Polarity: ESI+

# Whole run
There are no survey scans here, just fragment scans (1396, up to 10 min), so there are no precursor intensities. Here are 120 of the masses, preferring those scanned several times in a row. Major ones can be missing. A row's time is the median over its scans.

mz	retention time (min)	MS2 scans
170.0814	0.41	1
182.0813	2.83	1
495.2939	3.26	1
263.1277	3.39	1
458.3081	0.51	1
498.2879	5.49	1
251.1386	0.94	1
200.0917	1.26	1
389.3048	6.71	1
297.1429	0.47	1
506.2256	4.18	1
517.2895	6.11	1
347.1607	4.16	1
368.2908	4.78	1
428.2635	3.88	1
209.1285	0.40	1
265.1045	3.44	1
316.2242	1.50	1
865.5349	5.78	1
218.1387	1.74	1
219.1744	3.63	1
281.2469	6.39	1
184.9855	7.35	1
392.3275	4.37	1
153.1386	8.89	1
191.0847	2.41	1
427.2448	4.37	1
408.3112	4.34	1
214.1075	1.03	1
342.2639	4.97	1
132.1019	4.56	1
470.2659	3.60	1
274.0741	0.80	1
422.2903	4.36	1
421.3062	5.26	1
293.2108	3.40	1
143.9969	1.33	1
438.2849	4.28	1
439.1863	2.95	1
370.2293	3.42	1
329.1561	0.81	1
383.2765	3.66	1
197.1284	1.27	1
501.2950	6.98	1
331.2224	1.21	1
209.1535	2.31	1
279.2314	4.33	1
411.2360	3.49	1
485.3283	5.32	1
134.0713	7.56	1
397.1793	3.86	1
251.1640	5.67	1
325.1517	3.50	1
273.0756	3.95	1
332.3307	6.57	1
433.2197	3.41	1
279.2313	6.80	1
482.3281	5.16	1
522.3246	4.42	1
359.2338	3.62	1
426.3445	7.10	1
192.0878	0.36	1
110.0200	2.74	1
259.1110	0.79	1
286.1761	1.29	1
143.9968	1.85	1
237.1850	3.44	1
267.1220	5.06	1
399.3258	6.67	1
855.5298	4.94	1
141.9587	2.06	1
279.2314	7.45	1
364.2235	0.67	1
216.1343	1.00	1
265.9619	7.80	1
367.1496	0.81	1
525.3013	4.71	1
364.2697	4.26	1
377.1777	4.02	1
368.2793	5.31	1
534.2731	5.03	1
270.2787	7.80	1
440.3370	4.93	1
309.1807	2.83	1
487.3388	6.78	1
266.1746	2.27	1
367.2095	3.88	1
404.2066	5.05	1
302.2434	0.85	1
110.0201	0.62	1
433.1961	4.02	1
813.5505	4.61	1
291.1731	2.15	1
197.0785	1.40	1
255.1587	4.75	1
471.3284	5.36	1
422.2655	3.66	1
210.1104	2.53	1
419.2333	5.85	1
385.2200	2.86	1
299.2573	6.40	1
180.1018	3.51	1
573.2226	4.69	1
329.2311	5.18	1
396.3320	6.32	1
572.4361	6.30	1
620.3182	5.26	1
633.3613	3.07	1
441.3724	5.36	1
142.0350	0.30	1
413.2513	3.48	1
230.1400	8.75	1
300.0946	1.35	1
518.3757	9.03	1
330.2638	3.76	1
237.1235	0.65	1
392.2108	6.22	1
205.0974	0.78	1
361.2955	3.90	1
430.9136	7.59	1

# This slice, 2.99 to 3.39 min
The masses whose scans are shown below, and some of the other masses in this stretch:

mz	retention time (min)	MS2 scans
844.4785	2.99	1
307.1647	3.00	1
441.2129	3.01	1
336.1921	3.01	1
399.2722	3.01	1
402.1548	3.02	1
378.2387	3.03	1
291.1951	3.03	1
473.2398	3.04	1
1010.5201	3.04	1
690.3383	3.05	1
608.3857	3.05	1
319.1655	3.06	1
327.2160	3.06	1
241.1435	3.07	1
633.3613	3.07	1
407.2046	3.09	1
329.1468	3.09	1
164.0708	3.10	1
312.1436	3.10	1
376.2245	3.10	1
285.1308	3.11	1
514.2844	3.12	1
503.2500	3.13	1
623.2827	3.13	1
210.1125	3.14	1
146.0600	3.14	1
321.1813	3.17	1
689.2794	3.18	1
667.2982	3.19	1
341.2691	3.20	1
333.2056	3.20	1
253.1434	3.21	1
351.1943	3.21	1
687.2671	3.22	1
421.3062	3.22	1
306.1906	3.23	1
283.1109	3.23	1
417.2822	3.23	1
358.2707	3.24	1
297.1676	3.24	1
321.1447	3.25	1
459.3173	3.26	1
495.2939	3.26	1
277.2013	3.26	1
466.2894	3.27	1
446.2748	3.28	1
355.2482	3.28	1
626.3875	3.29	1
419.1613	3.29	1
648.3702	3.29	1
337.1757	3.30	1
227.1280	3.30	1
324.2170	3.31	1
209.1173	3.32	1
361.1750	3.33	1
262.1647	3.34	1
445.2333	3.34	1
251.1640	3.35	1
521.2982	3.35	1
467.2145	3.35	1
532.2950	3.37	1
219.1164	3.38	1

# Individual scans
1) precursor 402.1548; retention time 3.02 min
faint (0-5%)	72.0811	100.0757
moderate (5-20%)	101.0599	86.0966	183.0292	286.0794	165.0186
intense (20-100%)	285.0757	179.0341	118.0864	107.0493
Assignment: Best ion formula, uncertain: C21H24NO7+. Estimated probability 0.72.
Peak formulas, by exact mass:
- 72.0811 C4H10N+
- 86.0966 C5H12N+
- 100.0757 C5H10NO+
- 101.0599 C5H9O2+
- 107.0493 C7H7O+
- 118.0864 C5H12NO2+
- 165.0186 C8H5O4+
- 179.0341 C9H7O4+
- 183.0292 C8H7O5+
- 285.0757 C16H13O5+

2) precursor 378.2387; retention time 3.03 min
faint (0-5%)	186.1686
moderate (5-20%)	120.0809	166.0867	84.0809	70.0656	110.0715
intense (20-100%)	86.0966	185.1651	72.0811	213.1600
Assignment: Ion C20H32N3O4+, likely [M+H]+ of C20H31N3O4; structure open. Estimated probability 0.99. Class: Polypeptides.
Peak formulas, by exact mass:
- 70.0656 C4H8N+
- 72.0811 C4H10N+
- 84.0809 C5H10N+
- 86.0966 C5H12N+
- 110.0715 C5H8N3+
- 120.0809 C8H10N+
- 166.0867 C9H12NO2+
- 185.1651 C10H21N2O+
- 213.1600 C11H21N2O2+
Possible structures for C20H31N3O4 [M+H]+ (probability):
- Ile-Val-Phe, CCC(C)C(N)C(=O)NC(C(=O)NC(Cc1ccccc1)C(=O)O)C(C)C: 0.44
- Leu-Val-Phe, CC(C)CC(N)C(=O)NC(C(=O)NC(Cc1ccccc1)C(=O)O)C(C)C: 0.04
- Val-Ile-Phe, CCC(C)C(NC(=O)C(N)C(C)C)C(=O)NC(Cc1ccccc1)C(=O)O: 0.03
- not listed: 0.49

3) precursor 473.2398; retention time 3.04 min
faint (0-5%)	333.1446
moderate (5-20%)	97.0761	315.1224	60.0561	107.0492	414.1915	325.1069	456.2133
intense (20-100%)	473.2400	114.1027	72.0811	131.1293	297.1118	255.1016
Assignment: Ion C24H33N4O6+, likely [M+H]+ of C24H32N4O6; structure open. Estimated probability 0.94.
Peak formulas, by exact mass:
- 72.0811 C4H10N+
- 97.0761 C5H9N2+
- 107.0492 C7H7O+
- 114.1027 C5H12N3+
- 131.1293 C5H15N4+
- 255.1016 C16H15O3+
- 297.1118 C18H17O4+
- 315.1224 C18H19O5+
- 325.1069 C19H17O5+
- 333.1446 C17H21N2O5+
- 414.1915 C23H28NO6+
- 456.2133 C24H30N3O6+
- 473.2400 C24H33N4O6+ (precursor)

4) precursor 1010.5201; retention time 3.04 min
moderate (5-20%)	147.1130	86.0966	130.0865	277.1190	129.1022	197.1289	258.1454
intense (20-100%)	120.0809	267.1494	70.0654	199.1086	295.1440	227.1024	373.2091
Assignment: Ion C49H72N9O14+, likely [M+H]+ of C49H71N9O14; structure open. Estimated probability 0.92. Class: Carboxylic acids and derivatives.
Peak formulas, by exact mass:
- 70.0654 C4H8N+
- 86.0966 C5H12N+
- 120.0809 C8H10N+
- 129.1022 C6H13N2O+
- 130.0865 C6H12NO2+
- 147.1130 C6H15N2O2+
- 197.1289 C10H17N2O2+
- 199.1086 C9H15N2O3+
- 227.1024 C10H15N2O4+
- 267.1494 C17H19N2O+
- 295.1440 C18H19N2O2+

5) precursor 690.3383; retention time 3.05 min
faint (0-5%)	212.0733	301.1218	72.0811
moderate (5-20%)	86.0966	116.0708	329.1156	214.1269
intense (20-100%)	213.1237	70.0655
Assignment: The ion is C30H52N5O11S+. Estimated probability 0.91.
Peak formulas, by exact mass:
- 70.0655 C4H8N+
- 72.0811 C4H10N+
- 86.0966 C5H12N+
- 116.0708 C5H10NO2+
- 212.0733 C10H14NO2S+
- 213.1237 C10H17N2O3+

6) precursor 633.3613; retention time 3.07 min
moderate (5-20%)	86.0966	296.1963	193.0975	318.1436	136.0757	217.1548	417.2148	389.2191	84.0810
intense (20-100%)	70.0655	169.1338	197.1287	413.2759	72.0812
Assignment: Ion C31H49N6O8+, likely [M+H]+ of C31H48N6O8; structure open. Estimated probability 0.95. Class: Polypeptides.
Peak formulas, by exact mass:
- 70.0655 C4H8N+
- 72.0812 C4H10N+
- 84.0810 C5H10N+
- 86.0966 C5H12N+
- 136.0757 C8H10NO+
- 169.1338 C9H17N2O+
- 193.0975 C10H13N2O2+
- 197.1287 C10H17N2O2+
- 217.1548 C10H21N2O3+
- 296.1963 C15H26N3O3+
- 413.2759 C20H37N4O5+
- 417.2148 C21H29N4O5+
Possible structures for C31H48N6O8 [M+H]+ (probability):
- CC(C)C(NC(=O)C(NC(=O)C(NC(=O)C1CCCN1C(=O)C(Cc1ccc(O)cc1)NC(=O)CN)C(C)C)C(C)C)C(=O)O (in silico): 0.22
- not listed: 0.78

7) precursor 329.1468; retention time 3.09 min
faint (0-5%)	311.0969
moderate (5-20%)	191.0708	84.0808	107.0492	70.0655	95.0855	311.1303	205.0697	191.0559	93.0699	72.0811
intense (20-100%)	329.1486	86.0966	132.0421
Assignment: The ion is C16H22N2NaO4+. This ion alone may not settle the call. Estimated probability 0.95.
Peak formulas, by exact mass:
- 70.0655 C4H8N+
- 72.0811 C4H10N+
- 84.0808 C5H10N+
- 86.0966 C5H12N+
- 93.0699 C7H9+
- 95.0855 C7H11+
- 107.0492 C7H7O+
- 132.0421 C6H7NNaO+
- 191.0559 C8H10NNaO3+•
- 191.0708 C11H11O3+
- 329.1486 C16H22N2NaO4+ (precursor)

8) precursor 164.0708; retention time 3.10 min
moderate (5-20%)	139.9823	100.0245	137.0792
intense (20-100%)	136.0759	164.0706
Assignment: The ion is C9H10NO2+. This ion alone may not settle the call. Estimated probability 0.96.
Peak formulas, by exact mass:
- 136.0759 C8H10NO+
- 164.0706 C9H10NO2+ (precursor)

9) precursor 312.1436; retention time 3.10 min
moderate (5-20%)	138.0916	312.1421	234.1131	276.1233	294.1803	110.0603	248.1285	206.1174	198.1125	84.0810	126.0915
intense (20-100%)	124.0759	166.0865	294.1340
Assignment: The ion is C15H22NO6+. Estimated probability 0.99.
Peak formulas, by exact mass:
- 84.0810 C5H10N+
- 110.0603 C6H8NO+
- 124.0759 C7H10NO+
- 126.0915 C7H12NO+
- 138.0916 C8H12NO+
- 166.0865 C9H12NO2+
- 198.1125 C10H16NO3+
- 206.1174 C12H16NO2+
- 234.1131 C13H16NO3+
- 248.1285 C14H18NO3+
- 276.1233 C15H18NO4+
- 294.1340 C15H20NO5+
- 312.1421 C15H22NO6+ (precursor)

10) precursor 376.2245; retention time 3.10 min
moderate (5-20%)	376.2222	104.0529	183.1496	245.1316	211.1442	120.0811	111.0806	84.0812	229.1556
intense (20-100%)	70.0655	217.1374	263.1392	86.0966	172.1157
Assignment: Ion C20H30N3O4+, likely [M+H]+ of C20H29N3O4; structure open. Estimated probability 0.75.
Peak formulas, by exact mass:
- 70.0655 C4H8N+
- 84.0812 C5H10N+
- 86.0966 C5H12N+
- 111.0806 C7H11O+
- 120.0811 C8H10N+
- 183.1496 C10H19N2O+
- 211.1442 C11H19N2O2+
- 229.1556 C11H21N2O3+
- 245.1316 C19H17+
- 263.1392 C14H19N2O3+
- 376.2222 C20H30N3O4+ (precursor)

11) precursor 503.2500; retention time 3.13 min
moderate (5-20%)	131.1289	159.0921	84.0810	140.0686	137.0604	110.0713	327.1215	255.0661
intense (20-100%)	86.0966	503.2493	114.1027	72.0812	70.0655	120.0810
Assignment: Ion C25H35N4O7+, likely [M+H]+ of C25H34N4O7; structure open. A better scan would help confirm this. Estimated probability 0.90.
Peak formulas, by exact mass:
- 70.0655 C4H8N+
- 72.0812 C4H10N+
- 84.0810 C5H10N+
- 86.0966 C5H12N+
- 110.0713 C5H8N3+
- 114.1027 C5H12N3+
- 120.0810 C8H10N+
- 131.1289 C5H15N4+
- 137.0604 C8H9O2+
- 140.0686 C5H8N4O+•
- 159.0921 C10H11N2+
- 503.2493 C25H35N4O7+ (precursor)

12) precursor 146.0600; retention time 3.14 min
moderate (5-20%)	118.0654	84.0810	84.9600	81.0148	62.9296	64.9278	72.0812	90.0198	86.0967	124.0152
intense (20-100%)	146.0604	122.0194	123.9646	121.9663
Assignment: Best ion formula, uncertain: C9H8NO+. Much of the strong signal is not assigned to this ion.

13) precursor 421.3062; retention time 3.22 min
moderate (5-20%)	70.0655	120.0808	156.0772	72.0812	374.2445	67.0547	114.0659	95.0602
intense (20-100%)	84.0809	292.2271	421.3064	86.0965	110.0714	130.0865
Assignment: Ranked ion formulas (unconfirmed): C24H41N2O4+, score 0.54. Top candidate: [M+H]+ of C24H40N2O4. Assuming C24H41N2O4+: peaks explained: 292.2271 C18H30NO2+, 130.0865 C6H12NO2+, 120.0808 C8H10N+, 95.0602 C5H7N2+, 86.0965 C5H12N+, 84.0809 C5H10N+, 72.0812 C4H10N+, 70.0655 C4H8N+, 67.0547 C5H7+.

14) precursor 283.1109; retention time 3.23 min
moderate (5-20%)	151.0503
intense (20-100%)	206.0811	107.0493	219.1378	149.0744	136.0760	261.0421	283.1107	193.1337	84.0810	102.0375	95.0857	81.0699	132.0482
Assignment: Ion C13H19N2O3S+, likely [M+H]+ of C13H18N2O3S; structure open. Estimated probability 0.90. Class: Carboxylic acids and derivatives.
Peak formulas, by exact mass:
- 81.0699 C6H9+
- 84.0810 C5H10N+
- 95.0857 C7H11+
- 102.0375 C4H8NS+
- 107.0493 C7H7O+
- 132.0482 C5H10NOS+
- 136.0760 C8H10NO+
- 149.0744 C5H13N2OS+
- 151.0503 C7H7N2O2+
- 193.1337 C11H17N2O+
- 206.0811 C11H12NO3+
- 283.1107 C13H19N2O3S+ (precursor)
Possible structures for C13H18N2O3S [M+H]+ (probability):
- O=C(CCNC(=O)Cc1ccc(O)cc1)NCCS (in silico): 0.15
- not listed: 0.85

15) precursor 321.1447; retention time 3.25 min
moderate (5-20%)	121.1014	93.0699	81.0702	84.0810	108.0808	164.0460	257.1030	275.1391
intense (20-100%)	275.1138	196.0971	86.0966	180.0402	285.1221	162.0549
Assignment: Best ion formula, uncertain: C16H21N2O5+. A better scan would help confirm this. Estimated probability 0.79.
Peak formulas, by exact mass:
- 81.0702 C6H9+
- 84.0810 C5H10N+
- 86.0966 C5H12N+
- 93.0699 C7H9+
- 108.0808 C7H10N+
- 121.1014 C9H13+
- 162.0549 C9H8NO2+
- 164.0460 C9H8O3+•
- 196.0971 C10H14NO3+
- 275.1391 C15H19N2O3+

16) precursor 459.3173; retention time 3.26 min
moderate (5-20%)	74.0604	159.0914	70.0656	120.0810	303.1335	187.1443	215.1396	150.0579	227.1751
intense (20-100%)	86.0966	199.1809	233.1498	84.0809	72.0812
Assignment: Ion C22H43N4O6+, likely [M+H]+ of C22H42N4O6; structure open. Estimated probability 0.94. Class: Polypeptides.
Peak formulas, by exact mass:
- 70.0656 C4H8N+
- 72.0812 C4H10N+
- 74.0604 C3H8NO+
- 84.0809 C5H10N+
- 86.0966 C5H12N+
- 120.0810 C8H10N+
- 159.0914 C10H11N2+
- 187.1443 C9H19N2O2+
- 199.1809 C11H23N2O+
- 215.1396 C10H19N2O3+
- 227.1751 C12H23N2O2+
- 233.1498 C10H21N2O4+

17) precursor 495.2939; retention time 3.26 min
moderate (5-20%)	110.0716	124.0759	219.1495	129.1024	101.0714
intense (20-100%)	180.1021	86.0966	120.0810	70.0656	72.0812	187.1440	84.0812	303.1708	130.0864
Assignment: Small ions: 130.0864 C6H12NO2+, 129.1024 C6H13N2O+, 124.0759 C7H10NO+, 120.0810 C8H10N+, 101.0714 C4H9N2O+, 86.0966 C5H12N+, 84.0812 C5H10N+, 72.0812 C4H10N+, 70.0656 C4H8N+.

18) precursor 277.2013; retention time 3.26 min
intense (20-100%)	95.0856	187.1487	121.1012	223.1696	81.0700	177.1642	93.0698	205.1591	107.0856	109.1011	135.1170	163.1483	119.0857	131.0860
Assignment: Neutral losses: 3 H2O to 223.1696.

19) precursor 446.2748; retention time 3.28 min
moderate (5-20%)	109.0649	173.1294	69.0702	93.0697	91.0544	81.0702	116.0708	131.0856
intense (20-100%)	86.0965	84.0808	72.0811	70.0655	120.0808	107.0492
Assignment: Small ions: 131.0856 C10H11+, 120.0808 C8H10N+, 116.0708 C5H10NO2+, 109.0649 C7H9O+, 93.0697 C7H9+, 91.0544 C7H7+, 86.0965 C5H12N+, 84.0808 C5H10N+, 81.0702 C6H9+, 72.0811 C4H10N+, 70.0655 C4H8N+, 69.0702 C5H9+.

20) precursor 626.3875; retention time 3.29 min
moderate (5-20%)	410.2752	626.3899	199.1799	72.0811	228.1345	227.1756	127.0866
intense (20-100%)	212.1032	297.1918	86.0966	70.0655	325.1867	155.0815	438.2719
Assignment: Tentatively CCC(C)C(NC(=O)CNC(=O)C(CC(C)C)NC(=O)C1CCCN1)C(=O)NC(C(=O)NCC(=O)NCC(=O)O)C(C)CC or a related isomer (C29H51N7O8, [M+H]+). Estimated probability 0.51. Class: Polypeptides.
Peak formulas, by exact mass:
- 70.0655 C4H8N+
- 72.0811 C4H10N+
- 86.0966 C5H12N+
- 127.0866 C6H11N2O+
- 155.0815 C7H11N2O2+
- 199.1799 C11H23N2O+
- 212.1032 C9H14N3O3+
- 227.1756 C12H23N2O2+
- 228.1345 C10H18N3O3+
- 438.2719 C21H36N5O5+
- 626.3899 C29H52N7O8+ (precursor)

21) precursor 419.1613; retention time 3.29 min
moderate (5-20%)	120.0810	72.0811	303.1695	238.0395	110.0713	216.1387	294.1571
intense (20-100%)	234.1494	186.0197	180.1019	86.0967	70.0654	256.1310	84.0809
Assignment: Best ion formula, uncertain: C19H28N2NaO5S+. Estimated probability 0.66.
Peak formulas, by exact mass:
- 70.0654 C4H8N+
- 72.0811 C4H10N+
- 84.0809 C5H10N+
- 86.0967 C5H12N+
- 120.0810 C8H10N+
- 180.1019 C10H14NO2+
- 216.1387 C14H18NO+
- 234.1494 C14H20NO2+
- 238.0395 C8H11N2NaO3S+•
- 256.1310 C14H19NNaO2+

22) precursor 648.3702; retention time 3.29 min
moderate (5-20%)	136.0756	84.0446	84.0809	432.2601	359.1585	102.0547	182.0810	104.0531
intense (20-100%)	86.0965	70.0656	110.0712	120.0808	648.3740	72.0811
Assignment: Elutes with scan 20, and the two masses fit one molecule, C29H51N7O8, as [M+H]+ there and [M+Na]+ here. Going by this scan only: Small ions: 120.0808 C8H10N+, 110.0712 C5H8N3+, 102.0547 C4H8NO2+, 86.0965 C5H12N+, 84.0809 C5H10N+, 84.0446 C4H6NO+, 72.0811 C4H10N+, 70.0656 C4H8N+.

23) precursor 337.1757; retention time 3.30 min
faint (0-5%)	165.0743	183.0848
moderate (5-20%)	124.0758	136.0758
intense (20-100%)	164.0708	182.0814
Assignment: The ion is C17H25N2O5+. This ion alone may not settle the call. Estimated probability 0.91.
Peak formulas, by exact mass:
- 124.0758 C7H10NO+
- 136.0758 C8H10NO+
- 164.0708 C9H10NO2+
- 182.0814 C9H12NO3+

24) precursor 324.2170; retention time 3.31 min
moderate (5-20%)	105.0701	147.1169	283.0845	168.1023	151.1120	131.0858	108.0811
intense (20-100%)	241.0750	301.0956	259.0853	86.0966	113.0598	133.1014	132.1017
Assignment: The ion is C18H30NO4+. Estimated probability 0.98.
Peak formulas, by exact mass:
- 86.0966 C5H12N+
- 105.0701 C8H9+
- 108.0811 C7H10N+
- 113.0598 C6H9O2+
- 131.0858 C10H11+
- 132.1017 C6H14NO2+
- 133.1014 C10H13+
- 147.1169 C11H15+
- 151.1120 C10H15O+
- 168.1023 C9H14NO2+

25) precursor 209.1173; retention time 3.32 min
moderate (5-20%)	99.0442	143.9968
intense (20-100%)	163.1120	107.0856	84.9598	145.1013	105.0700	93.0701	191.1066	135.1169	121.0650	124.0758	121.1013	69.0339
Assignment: The ion is C12H17O3+. Estimated probability 1.00.
Peak formulas, by exact mass:
- 69.0339 C4H5O+
- 93.0701 C7H9+
- 99.0442 C5H7O2+
- 105.0700 C8H9+
- 107.0856 C8H11+
- 121.0650 C8H9O+
- 121.1013 C9H13+
- 135.1169 C10H15+
- 145.1013 C11H13+
- 163.1120 C11H15O+
- 191.1066 C12H15O2+

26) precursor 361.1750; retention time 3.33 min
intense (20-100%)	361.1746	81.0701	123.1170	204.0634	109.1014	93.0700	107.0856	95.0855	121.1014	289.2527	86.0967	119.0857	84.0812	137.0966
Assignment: Best ion formula, uncertain: C17H26N2NaO5+. This ion alone may not settle the call. Estimated probability 0.54.
Peak formulas, by exact mass:
- 81.0701 C6H9+
- 84.0812 C5H10N+
- 86.0967 C5H12N+
- 93.0700 C7H9+
- 95.0855 C7H11+
- 107.0856 C8H11+
- 109.1014 C8H13+
- 119.0857 C9H11+
- 121.1014 C9H13+
- 123.1170 C9H15+
- 137.0966 C9H13O+
- 204.0634 C9H11NNaO3+
- 361.1746 C17H26N2NaO5+ (precursor)

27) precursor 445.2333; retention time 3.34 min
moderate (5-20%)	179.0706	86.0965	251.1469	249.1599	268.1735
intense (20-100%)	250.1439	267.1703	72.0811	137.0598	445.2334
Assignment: Tentatively JBIR-94, COc1cc(CCC(=O)NCCCCNC(=O)CCc2ccc(O)c(OC)c2)ccc1O (C24H32N2O6, [M+H]+). Estimated probability 0.70. Class: Phenols.
Peak formulas, by exact mass:
- 72.0811 C4H10N+
- 86.0965 C5H12N+
- 137.0598 C8H9O2+
- 179.0706 C10H11O3+
- 249.1599 C14H21N2O2+
- 250.1439 C14H20NO3+
- 267.1703 C14H23N2O3+
- 445.2334 C24H33N2O6+ (precursor)
Possible structures for C24H32N2O6 [M+H]+ (probability):
- JBIR-94, COc1cc(CCC(=O)NCCCCNC(=O)CCc2ccc(O)c(OC)c2)ccc1O: 0.70
- not listed: 0.30

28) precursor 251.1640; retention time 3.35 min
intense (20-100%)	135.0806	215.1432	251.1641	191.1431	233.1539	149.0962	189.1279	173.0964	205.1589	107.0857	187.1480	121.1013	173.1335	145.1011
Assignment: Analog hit: 5-hydroxyculmorin | CC1(C)C(O)CCC2(C)C3C(O)CC2(C)C(O)C31 | [M+H-H2O]+ | delta +13.9793 | +O -H2. That gives C15H23O3+. Probably CH2 oxidized to a carbonyl; the site is not known. Treat the relationship as a lead only.
Peak formulas, by exact mass:
- 107.0857 C8H11+
- 121.1013 C9H13+
- 135.0806 C9H11O+
- 145.1011 C11H13+
- 149.0962 C10H13O+
- 173.0964 C12H13O+
- 173.1335 C13H17+
- 189.1279 C13H17O+
- 191.1431 C13H19O+
- 205.1589 C14H21O+
- 215.1432 C15H19O+
- 233.1539 C15H21O2+
- 251.1641 C15H23O3+ (precursor)

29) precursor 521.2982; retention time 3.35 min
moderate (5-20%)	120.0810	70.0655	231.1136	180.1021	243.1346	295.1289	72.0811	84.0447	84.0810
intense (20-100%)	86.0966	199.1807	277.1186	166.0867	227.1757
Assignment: Ion C26H41N4O7+, likely [M+H]+ of C26H40N4O7; structure open. Estimated probability 0.99.
Peak formulas, by exact mass:
- 70.0655 C4H8N+
- 72.0811 C4H10N+
- 84.0447 C4H6NO+
- 84.0810 C5H10N+
- 86.0966 C5H12N+
- 120.0810 C8H10N+
- 166.0867 C9H12NO2+
- 180.1021 C10H14NO2+
- 199.1807 C11H23N2O+
- 227.1757 C12H23N2O2+
- 231.1136 C13H15N2O2+
- 243.1346 C11H19N2O4+
- 277.1186 C14H17N2O4+
- 295.1289 C14H19N2O5+
Possible structures for C26H40N4O7 [M+H]+ (probability):
- CCC(C)C(N)C(=O)NC(C(=O)NC(CCC(=O)O)C(=O)NC(Cc1ccccc1)C(=O)O)C(C)CC (in silico): 0.11
- CCC(C)C(N)C(=O)NC(CC(C)C)C(=O)NC(CCC(=O)O)C(=O)NC(Cc1ccccc1)C(=O)O (in silico): 0.04
- CCC(C)C(NC(=O)C(N)CC(C)C)C(=O)NC(CCC(=O)O)C(=O)NC(Cc1ccccc1)C(=O)O (in silico): 0.04
- not listed: 0.81

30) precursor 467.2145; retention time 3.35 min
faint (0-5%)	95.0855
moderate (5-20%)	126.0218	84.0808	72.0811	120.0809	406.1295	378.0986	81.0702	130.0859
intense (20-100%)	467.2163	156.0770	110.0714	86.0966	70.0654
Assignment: Appears at about the same time as scan 27, and together they fit one molecule, C24H32N2O6, as [M+H]+ there and [M+Na]+ here. The ion is then C24H32N2NaO6+.

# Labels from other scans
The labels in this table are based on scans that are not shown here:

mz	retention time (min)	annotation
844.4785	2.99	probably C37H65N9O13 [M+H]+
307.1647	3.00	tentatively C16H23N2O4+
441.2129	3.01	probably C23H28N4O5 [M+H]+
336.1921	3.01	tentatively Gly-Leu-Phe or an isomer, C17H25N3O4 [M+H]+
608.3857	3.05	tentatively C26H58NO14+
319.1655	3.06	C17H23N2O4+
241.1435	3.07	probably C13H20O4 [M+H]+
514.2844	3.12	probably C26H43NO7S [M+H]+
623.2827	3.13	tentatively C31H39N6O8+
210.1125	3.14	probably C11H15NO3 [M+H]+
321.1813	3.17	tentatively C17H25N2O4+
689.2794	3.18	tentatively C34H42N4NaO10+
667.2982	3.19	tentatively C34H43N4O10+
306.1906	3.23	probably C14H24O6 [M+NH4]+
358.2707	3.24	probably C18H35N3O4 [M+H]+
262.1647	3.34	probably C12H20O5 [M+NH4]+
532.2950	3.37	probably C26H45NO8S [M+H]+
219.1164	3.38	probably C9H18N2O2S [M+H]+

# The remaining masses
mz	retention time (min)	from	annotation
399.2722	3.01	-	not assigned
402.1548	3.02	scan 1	tentatively C21H24NO7+
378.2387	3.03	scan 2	probably C20H31N3O4 [M+H]+
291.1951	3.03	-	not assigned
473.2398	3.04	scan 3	probably C24H32N4O6 [M+H]+
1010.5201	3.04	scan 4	probably C49H71N9O14 [M+H]+
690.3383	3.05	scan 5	C30H52N5O11S+
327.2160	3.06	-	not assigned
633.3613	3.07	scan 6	probably C31H48N6O8 [M+H]+
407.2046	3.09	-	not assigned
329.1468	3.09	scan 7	probably C16H22N2NaO4+
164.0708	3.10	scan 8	probably C9H10NO2+
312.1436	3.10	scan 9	C15H22NO6+
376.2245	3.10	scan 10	probably C20H29N3O4 [M+H]+
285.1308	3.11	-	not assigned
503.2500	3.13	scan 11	probably C25H34N4O7 [M+H]+
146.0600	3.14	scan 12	tentatively C9H8NO+ (the spectrum may be mixed)
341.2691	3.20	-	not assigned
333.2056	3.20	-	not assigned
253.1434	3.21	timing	probably [M+H-2H2O]+ of the molecule that gives 306.1906 (C14H24O6)
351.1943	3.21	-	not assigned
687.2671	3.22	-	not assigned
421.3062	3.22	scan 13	not assigned
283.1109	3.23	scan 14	probably C13H18N2O3S [M+H]+
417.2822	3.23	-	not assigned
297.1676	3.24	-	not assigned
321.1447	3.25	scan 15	tentatively C16H21N2O5+
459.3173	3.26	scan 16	probably C22H42N4O6 [M+H]+
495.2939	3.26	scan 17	not assigned
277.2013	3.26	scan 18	not assigned
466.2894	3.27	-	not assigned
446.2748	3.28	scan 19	not assigned
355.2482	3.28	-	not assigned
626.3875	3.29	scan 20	tentatively CCC(C)C(NC(=O)CNC(=O)C(CC(C)C)NC(=O)C1CCCN1)C(=O)NC(C(=O)NCC(=O)NCC(=O)O)C(C)CC or an isomer, C29H51N7O8 [M+H]+
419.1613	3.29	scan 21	tentatively C19H28N2NaO5S+
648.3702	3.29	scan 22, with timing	probably [M+Na]+ of the molecule that gives 626.3875 (C29H51N7O8)
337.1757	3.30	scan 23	probably C17H25N2O5+
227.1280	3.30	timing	probably [M+H-H2O]+ of the molecule that gives 262.1647 (C12H20O5)
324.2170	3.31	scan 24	C18H30NO4+
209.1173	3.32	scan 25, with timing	probably [M+H-2H2O]+ of the molecule that gives 262.1647 (C12H20O5)
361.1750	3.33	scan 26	tentatively C17H26N2NaO5+
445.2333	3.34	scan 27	tentatively JBIR-94, C24H32N2O6 [M+H]+
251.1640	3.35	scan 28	C15H23O3+
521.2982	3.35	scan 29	probably C26H40N4O7 [M+H]+
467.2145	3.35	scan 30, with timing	probably [M+Na]+ of the molecule that gives 445.2333 (tentatively JBIR-94)

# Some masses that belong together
- At 3.23 min, 2 masses probably come from one molecule, C14H24O6: 306.1906 [M+NH4]+ and 253.1434 [M+H-2H2O]+.
- At 3.29 min, 2 masses probably come from one molecule, tentatively CCC(C)C(NC(=O)CNC(=O)C(CC(C)C)NC(=O)C1CCCN1)C(=O)NC(C(=O)NCC(=O)NCC(=O)O)C(C)CC or an isomer (C29H51N7O8): 626.3875 [M+H]+ and 648.3702 [M+Na]+.
- At 3.34 min, 3 masses probably come from one molecule, C12H20O5: 262.1647 [M+NH4]+, 227.1280 [M+H-H2O]+ and 209.1173 [M+H-2H2O]+.
- At 3.34 min, 2 masses probably come from one molecule, tentatively JBIR-94 (C24H32N2O6): 445.2333 [M+H]+ and 467.2145 [M+Na]+.